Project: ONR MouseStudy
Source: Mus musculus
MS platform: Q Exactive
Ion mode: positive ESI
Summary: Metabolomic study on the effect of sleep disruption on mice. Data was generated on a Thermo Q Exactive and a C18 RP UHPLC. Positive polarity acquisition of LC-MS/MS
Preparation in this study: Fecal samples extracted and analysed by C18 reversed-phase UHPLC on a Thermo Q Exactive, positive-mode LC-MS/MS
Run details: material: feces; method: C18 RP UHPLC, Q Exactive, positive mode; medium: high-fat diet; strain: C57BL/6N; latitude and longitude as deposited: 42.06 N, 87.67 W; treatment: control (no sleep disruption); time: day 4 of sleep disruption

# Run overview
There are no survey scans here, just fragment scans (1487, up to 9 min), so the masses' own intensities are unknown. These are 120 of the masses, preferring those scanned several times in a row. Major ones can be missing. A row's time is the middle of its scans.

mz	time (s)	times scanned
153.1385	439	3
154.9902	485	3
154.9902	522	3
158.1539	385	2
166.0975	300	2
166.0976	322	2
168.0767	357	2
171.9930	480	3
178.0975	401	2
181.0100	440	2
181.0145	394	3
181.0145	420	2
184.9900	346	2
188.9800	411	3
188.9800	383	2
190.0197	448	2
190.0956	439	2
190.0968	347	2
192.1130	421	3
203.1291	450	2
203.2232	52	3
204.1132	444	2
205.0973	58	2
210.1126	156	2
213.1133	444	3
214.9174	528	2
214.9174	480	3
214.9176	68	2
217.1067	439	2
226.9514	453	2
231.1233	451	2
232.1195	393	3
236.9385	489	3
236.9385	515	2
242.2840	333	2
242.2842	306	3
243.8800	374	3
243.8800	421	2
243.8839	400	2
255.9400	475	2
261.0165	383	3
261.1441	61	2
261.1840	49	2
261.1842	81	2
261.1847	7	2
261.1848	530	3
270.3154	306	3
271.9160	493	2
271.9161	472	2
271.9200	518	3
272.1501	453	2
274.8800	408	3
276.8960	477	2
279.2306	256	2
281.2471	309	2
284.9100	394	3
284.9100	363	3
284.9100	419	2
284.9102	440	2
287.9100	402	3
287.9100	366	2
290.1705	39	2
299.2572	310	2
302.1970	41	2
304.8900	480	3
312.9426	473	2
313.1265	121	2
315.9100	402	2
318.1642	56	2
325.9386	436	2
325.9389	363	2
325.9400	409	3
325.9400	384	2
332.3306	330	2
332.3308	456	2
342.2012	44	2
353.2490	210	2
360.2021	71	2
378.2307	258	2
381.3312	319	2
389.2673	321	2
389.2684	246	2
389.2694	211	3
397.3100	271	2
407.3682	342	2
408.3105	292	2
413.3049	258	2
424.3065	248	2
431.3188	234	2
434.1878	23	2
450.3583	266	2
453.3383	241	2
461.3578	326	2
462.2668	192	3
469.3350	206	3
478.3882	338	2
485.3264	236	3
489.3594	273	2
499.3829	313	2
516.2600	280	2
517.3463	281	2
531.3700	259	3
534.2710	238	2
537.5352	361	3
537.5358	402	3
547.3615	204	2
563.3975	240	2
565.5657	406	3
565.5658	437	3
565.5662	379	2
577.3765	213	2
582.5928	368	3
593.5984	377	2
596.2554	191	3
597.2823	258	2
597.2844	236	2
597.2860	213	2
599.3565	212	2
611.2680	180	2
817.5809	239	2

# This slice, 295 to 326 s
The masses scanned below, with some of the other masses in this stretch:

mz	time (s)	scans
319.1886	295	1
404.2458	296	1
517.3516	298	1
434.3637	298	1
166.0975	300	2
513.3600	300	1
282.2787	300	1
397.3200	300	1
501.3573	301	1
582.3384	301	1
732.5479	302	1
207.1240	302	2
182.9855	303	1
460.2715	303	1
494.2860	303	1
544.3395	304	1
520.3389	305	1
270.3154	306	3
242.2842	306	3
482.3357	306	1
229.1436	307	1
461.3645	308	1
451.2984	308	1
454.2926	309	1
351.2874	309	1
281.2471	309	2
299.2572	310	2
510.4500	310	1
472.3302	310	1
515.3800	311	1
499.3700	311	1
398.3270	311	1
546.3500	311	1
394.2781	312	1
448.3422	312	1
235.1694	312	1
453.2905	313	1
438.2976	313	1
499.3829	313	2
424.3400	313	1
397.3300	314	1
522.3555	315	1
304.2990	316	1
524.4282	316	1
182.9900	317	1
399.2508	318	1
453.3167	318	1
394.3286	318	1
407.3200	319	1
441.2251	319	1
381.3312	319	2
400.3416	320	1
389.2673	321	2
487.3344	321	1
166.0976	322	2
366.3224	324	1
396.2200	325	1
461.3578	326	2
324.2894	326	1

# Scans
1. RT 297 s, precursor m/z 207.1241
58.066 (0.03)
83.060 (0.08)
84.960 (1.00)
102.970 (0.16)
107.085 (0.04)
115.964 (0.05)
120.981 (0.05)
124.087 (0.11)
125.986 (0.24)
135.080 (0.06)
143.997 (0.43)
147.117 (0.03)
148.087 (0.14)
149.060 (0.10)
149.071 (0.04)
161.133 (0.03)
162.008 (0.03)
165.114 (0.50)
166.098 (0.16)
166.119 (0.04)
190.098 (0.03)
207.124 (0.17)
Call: Neutral losses: C2H2O to 165.114. Ion formula C10H15N4O+; adduct and structure open. A better scan would help confirm this. Much of the strong signal is not assigned to this ion.

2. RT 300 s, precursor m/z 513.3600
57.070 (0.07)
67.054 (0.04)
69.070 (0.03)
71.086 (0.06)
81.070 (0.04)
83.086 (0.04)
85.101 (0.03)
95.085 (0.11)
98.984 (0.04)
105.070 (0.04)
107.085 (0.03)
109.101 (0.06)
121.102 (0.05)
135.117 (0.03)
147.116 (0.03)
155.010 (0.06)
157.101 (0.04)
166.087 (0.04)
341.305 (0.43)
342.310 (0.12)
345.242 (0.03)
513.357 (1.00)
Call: Fragments with one fitting formula: 121.102 C9H13+, 109.101 C8H13+, 95.085 C7H11+, 71.086 C5H11+, 57.070 C4H9+.

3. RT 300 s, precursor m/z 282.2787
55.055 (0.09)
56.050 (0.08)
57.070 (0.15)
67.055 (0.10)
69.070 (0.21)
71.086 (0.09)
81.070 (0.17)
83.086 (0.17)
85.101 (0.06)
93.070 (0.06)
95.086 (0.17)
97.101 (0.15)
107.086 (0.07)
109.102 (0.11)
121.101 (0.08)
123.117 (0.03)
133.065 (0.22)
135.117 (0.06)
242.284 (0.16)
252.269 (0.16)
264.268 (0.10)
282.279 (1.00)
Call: Neutral losses: H2O to 264.268, CH2O to 252.269. Ion formula C18H36NO+; adduct and structure open. Estimated probability 1.00.

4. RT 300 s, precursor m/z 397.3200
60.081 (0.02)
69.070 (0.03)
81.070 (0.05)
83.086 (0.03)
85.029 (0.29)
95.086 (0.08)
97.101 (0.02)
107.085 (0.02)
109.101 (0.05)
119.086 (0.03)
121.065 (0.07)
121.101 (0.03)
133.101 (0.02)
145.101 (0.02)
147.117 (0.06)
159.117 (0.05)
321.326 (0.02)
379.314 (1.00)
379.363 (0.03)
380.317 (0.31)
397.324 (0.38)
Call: Fragments with one fitting formula: 147.117 C11H15+, 109.101 C8H13+, 95.086 C7H11+, 85.029 C4H5O2+, 81.070 C6H9+.

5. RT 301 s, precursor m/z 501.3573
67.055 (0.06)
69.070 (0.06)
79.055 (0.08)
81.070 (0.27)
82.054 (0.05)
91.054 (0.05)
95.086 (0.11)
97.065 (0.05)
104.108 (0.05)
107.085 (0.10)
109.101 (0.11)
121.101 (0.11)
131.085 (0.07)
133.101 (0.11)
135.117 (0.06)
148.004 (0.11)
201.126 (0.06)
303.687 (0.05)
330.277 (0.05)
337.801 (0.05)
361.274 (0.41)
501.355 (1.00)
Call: Tentative composition C31H49O5+. Estimated probability 0.76.

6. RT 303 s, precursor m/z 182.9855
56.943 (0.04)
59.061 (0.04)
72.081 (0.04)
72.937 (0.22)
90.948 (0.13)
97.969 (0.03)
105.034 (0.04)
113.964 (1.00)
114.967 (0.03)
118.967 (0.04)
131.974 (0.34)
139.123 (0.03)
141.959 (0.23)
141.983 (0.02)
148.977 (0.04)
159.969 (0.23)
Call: Reads as inorganic or metal-containing ion. Estimated probability 0.80.

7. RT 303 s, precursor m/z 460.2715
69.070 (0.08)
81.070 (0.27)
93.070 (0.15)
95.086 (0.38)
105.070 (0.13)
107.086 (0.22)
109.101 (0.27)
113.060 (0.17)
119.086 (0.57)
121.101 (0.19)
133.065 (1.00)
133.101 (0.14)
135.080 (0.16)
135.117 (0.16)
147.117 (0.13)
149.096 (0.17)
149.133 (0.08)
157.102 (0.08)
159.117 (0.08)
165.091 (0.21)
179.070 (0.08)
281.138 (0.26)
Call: Tentative composition C26H38NO6+. A better scan would help confirm this. Estimated probability 0.77.

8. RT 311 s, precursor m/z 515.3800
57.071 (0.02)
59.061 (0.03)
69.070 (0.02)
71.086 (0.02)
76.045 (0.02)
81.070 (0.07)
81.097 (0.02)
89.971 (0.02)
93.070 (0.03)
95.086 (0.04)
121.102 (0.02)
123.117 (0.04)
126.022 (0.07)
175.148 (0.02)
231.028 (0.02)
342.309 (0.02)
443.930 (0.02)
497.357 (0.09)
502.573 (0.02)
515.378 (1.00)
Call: Tentative composition C26H51N4O6+. A better scan would help confirm this. Estimated probability 0.74.

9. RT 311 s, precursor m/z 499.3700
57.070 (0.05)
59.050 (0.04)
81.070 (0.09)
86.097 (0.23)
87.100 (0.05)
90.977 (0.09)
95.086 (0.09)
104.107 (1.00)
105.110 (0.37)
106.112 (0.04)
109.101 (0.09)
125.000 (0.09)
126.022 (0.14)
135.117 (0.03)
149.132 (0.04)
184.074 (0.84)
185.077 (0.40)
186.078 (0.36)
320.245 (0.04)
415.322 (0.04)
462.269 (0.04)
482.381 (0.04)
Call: Fragments with one fitting formula: 109.101 C8H13+, 104.107 C5H14NO+, 95.086 C7H11+, 86.097 C5H12N+, 81.070 C6H9+.

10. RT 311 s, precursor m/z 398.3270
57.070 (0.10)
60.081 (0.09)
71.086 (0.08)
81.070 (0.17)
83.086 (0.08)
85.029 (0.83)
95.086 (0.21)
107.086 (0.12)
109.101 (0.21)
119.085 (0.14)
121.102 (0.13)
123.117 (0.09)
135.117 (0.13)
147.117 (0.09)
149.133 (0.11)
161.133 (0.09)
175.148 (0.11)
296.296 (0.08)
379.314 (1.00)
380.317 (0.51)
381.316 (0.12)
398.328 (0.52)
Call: Neutral losses: H2O to 380.317. Tentative composition C23H44NO4+. Estimated probability 0.80.

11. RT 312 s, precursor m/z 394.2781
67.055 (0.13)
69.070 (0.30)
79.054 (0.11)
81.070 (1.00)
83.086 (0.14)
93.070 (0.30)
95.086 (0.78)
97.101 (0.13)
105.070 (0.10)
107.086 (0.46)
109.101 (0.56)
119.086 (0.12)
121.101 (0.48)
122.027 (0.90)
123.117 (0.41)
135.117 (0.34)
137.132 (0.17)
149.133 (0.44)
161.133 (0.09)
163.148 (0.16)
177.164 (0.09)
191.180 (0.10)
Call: Tentatively S-geranylgeranyl-cysteine, CC(C)=CCCC(C)=CCCC(C)=CCCC(C)=CCSCC(N)C(=O)O (C23H39NO2S, [M+H]+). Estimated probability 0.59.
Structure candidates for C23H39NO2S [M+H]+, most likely first:
- 0.59 S-geranylgeranyl-cysteine, CC(C)=CCCC(C)=CCCC(C)=CCCC(C)=CCSCC(N)C(=O)O
- 0.06 CC(C)=CCCC(C)=CCC(C=C(C)CCC=C(C)C)SCC(N)C(=O)O
- 0.05 CC(C)=CCCC(C)=CCCC(C)=CCCC(C)=CCNC(CS)C(=O)O
- 0.03 CC(C)=CCCC(C)=CCCC(C)=CCCC(C)=CCOC(=O)C(N)CS
- 0.27 other

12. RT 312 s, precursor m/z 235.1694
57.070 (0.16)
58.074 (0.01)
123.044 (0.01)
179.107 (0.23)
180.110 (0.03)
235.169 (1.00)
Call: Neutral losses: C4H8 to 179.107. Likely 3,5-Ditert-butyl-4-hydroxybenzaldehyde, CC(C)(C)c1cc(C=O)cc(C(C)(C)C)c1O (C15H22O2, [M+H]+). Estimated probability 0.88.
Structure candidates for C15H22O2 [M+H]+, most likely first:
- 0.88 3,5-Ditert-butyl-4-hydroxybenzaldehyde, CC(C)(C)c1cc(C=O)cc(C(C)(C)C)c1O
- 0.06 3,5-Di-tert-butylsalicylaldehyde, CC(C)(C)c1cc(C=O)c(O)c(C(C)(C)C)c1
- 0.06 other

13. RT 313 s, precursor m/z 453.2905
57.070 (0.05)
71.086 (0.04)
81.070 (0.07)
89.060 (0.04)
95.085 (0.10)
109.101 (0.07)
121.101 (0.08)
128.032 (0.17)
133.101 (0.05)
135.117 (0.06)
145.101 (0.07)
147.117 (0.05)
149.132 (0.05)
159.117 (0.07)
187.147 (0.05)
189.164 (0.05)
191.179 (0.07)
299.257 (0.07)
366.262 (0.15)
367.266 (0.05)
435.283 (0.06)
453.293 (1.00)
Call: Fragments with one fitting formula: 159.117 C12H15+, 121.101 C9H13+, 109.101 C8H13+, 95.085 C7H11+, 81.070 C6H9+.

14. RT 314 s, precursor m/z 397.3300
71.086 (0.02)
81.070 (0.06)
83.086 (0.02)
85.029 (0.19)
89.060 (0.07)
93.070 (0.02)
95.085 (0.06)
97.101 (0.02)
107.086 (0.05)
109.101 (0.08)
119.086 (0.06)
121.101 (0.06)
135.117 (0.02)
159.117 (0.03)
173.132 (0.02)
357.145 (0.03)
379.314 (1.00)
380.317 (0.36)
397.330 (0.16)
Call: Fragments with one fitting formula: 119.086 C9H11+, 109.101 C8H13+, 95.085 C7H11+, 89.060 C4H9O2+, 85.029 C4H5O2+.

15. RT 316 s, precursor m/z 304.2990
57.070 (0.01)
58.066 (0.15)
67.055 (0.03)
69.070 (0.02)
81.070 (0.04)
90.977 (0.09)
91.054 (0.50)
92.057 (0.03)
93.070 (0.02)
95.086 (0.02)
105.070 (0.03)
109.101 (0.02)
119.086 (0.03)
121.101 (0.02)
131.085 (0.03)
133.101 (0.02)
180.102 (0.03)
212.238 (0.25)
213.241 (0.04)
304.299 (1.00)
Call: [M]+ of C21H38N; probably Benzododecinium, CCCCCCCCCCCC[N+](C)(C)Cc1ccccc1 or a near isomer. Estimated probability 0.77.

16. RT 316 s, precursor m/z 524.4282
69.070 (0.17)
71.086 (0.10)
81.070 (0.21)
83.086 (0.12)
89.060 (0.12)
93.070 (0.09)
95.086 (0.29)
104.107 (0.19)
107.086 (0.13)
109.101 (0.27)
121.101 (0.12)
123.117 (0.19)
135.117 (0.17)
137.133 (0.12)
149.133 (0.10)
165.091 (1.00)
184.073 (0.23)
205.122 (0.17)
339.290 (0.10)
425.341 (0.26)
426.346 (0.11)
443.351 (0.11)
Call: Likely formula C31H54O5 ([M+NH4]+, ion C31H58NO5+). Estimated probability 0.78.

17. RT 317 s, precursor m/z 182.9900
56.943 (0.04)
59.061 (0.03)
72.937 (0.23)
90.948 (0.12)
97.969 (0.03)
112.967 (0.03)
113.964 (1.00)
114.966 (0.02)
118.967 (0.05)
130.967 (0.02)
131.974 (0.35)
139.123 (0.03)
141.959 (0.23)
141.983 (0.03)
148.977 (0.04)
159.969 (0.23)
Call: Reads as inorganic or metal-containing ion. Estimated probability 0.80.

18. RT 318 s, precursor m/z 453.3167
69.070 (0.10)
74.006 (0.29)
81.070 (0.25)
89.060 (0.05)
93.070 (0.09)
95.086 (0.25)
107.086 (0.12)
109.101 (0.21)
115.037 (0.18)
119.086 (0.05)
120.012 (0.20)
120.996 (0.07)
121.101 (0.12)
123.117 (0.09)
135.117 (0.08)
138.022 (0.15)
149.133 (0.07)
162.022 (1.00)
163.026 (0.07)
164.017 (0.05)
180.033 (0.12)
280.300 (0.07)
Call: Tentative composition C24H46NaO6+. A better scan would help confirm this. Much of the strong signal is not assigned to this ion.

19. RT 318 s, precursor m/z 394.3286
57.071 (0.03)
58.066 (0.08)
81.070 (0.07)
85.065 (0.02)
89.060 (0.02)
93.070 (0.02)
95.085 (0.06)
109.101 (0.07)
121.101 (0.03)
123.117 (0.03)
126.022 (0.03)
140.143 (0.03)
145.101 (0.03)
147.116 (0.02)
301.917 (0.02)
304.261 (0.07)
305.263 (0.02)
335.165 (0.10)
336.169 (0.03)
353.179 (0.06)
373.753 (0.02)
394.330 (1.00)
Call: Ion formula C22H45NNaO3+; adduct and structure open. This ion alone may not settle the call. Estimated probability 0.91.

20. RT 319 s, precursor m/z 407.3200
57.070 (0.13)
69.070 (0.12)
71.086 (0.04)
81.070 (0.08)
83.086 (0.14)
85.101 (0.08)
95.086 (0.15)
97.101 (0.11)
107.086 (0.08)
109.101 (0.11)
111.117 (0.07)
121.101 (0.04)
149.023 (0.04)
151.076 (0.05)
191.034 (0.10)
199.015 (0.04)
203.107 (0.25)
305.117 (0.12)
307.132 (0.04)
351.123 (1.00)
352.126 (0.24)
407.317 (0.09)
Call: Fragments with one fitting formula: 97.101 C7H13+, 95.086 C7H11+, 83.086 C6H11+, 69.070 C5H9+, 57.070 C4H9+.

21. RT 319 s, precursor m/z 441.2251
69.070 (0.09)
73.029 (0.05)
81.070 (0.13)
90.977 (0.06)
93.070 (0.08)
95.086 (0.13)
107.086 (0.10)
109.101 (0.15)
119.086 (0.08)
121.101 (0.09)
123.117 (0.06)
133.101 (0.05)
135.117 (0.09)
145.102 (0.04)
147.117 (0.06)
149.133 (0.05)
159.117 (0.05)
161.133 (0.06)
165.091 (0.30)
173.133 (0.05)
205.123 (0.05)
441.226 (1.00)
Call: Tentative composition C24H34NaO6+. Estimated probability 0.53.

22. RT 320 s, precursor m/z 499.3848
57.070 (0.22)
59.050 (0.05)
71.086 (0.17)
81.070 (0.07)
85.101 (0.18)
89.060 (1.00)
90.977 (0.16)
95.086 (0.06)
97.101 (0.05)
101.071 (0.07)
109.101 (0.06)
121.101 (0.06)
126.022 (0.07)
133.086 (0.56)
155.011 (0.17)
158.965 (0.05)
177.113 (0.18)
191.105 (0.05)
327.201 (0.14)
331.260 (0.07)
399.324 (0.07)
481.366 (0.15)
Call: Fragments with one fitting formula: 101.071 C4H9N2O+, 89.060 C4H9O2+, 85.101 C6H13+, 71.086 C5H11+, 57.070 C4H9+.

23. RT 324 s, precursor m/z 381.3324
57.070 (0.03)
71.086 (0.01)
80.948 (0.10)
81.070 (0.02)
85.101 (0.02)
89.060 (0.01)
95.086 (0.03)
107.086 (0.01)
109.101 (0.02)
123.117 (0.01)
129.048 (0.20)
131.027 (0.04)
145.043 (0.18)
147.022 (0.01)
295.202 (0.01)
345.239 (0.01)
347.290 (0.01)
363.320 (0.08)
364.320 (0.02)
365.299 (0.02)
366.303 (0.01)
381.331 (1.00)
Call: Fragments with one fitting formula: 109.101 C8H13+, 95.086 C7H11+, 85.101 C6H13+, 81.070 C6H9+, 57.070 C4H9+.

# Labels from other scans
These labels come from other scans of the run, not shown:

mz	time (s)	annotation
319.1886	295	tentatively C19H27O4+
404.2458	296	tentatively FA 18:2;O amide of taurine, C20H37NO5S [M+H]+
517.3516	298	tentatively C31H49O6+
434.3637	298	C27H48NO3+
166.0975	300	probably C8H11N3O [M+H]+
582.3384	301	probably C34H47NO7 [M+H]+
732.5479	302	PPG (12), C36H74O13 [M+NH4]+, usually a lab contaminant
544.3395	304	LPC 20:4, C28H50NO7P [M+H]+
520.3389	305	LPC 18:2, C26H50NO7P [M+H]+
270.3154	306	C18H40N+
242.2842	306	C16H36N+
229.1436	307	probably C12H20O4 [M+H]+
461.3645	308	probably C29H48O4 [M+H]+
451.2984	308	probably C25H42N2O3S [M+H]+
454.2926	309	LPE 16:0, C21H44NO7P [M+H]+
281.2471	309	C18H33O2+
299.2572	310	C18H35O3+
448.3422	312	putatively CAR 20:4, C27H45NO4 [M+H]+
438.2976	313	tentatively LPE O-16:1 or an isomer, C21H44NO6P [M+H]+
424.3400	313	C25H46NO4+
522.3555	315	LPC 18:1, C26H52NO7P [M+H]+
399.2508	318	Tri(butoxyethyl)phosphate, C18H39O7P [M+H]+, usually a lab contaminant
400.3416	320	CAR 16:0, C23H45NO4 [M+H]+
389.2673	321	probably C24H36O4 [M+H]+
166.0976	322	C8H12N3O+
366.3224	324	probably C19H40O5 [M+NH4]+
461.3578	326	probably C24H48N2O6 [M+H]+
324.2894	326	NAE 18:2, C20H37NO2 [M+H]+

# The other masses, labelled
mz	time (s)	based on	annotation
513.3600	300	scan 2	unassigned
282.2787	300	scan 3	C18H36NO+
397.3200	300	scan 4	unassigned
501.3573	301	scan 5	tentatively C31H49O5+
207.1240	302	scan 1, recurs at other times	probably C10H15N4O+ (the spectrum may be mixed) (perhaps background, or a peak's tail)
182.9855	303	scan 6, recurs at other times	probably an inorganic or metal-containing ion (perhaps background, or a peak's tail)
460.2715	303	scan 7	tentatively C26H38NO6+
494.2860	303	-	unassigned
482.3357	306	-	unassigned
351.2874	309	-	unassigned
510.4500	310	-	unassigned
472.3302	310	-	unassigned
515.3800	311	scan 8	tentatively C26H51N4O6+
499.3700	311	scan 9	unassigned
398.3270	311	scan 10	tentatively C23H44NO4+
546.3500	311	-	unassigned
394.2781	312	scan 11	tentatively S-geranylgeranyl-cysteine, C23H39NO2S [M+H]+
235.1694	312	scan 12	likely 3,5-Ditert-butyl-4-hydroxybenzaldehyde, C15H22O2 [M+H]+, usually a lab contaminant
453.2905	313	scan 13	unassigned
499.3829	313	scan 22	unassigned
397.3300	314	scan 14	unassigned
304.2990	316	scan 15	likely Benzododecinium or an isomer, C21H38N [M]+, usually a lab contaminant
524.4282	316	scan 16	probably C31H54O5 [M+NH4]+
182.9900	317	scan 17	probably an inorganic or metal-containing ion
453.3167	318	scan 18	tentatively C24H46NaO6+ (the spectrum may be mixed)
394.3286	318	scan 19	probably C22H45NNaO3+
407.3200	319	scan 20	unassigned
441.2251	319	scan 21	tentatively C24H34NaO6+
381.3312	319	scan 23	unassigned
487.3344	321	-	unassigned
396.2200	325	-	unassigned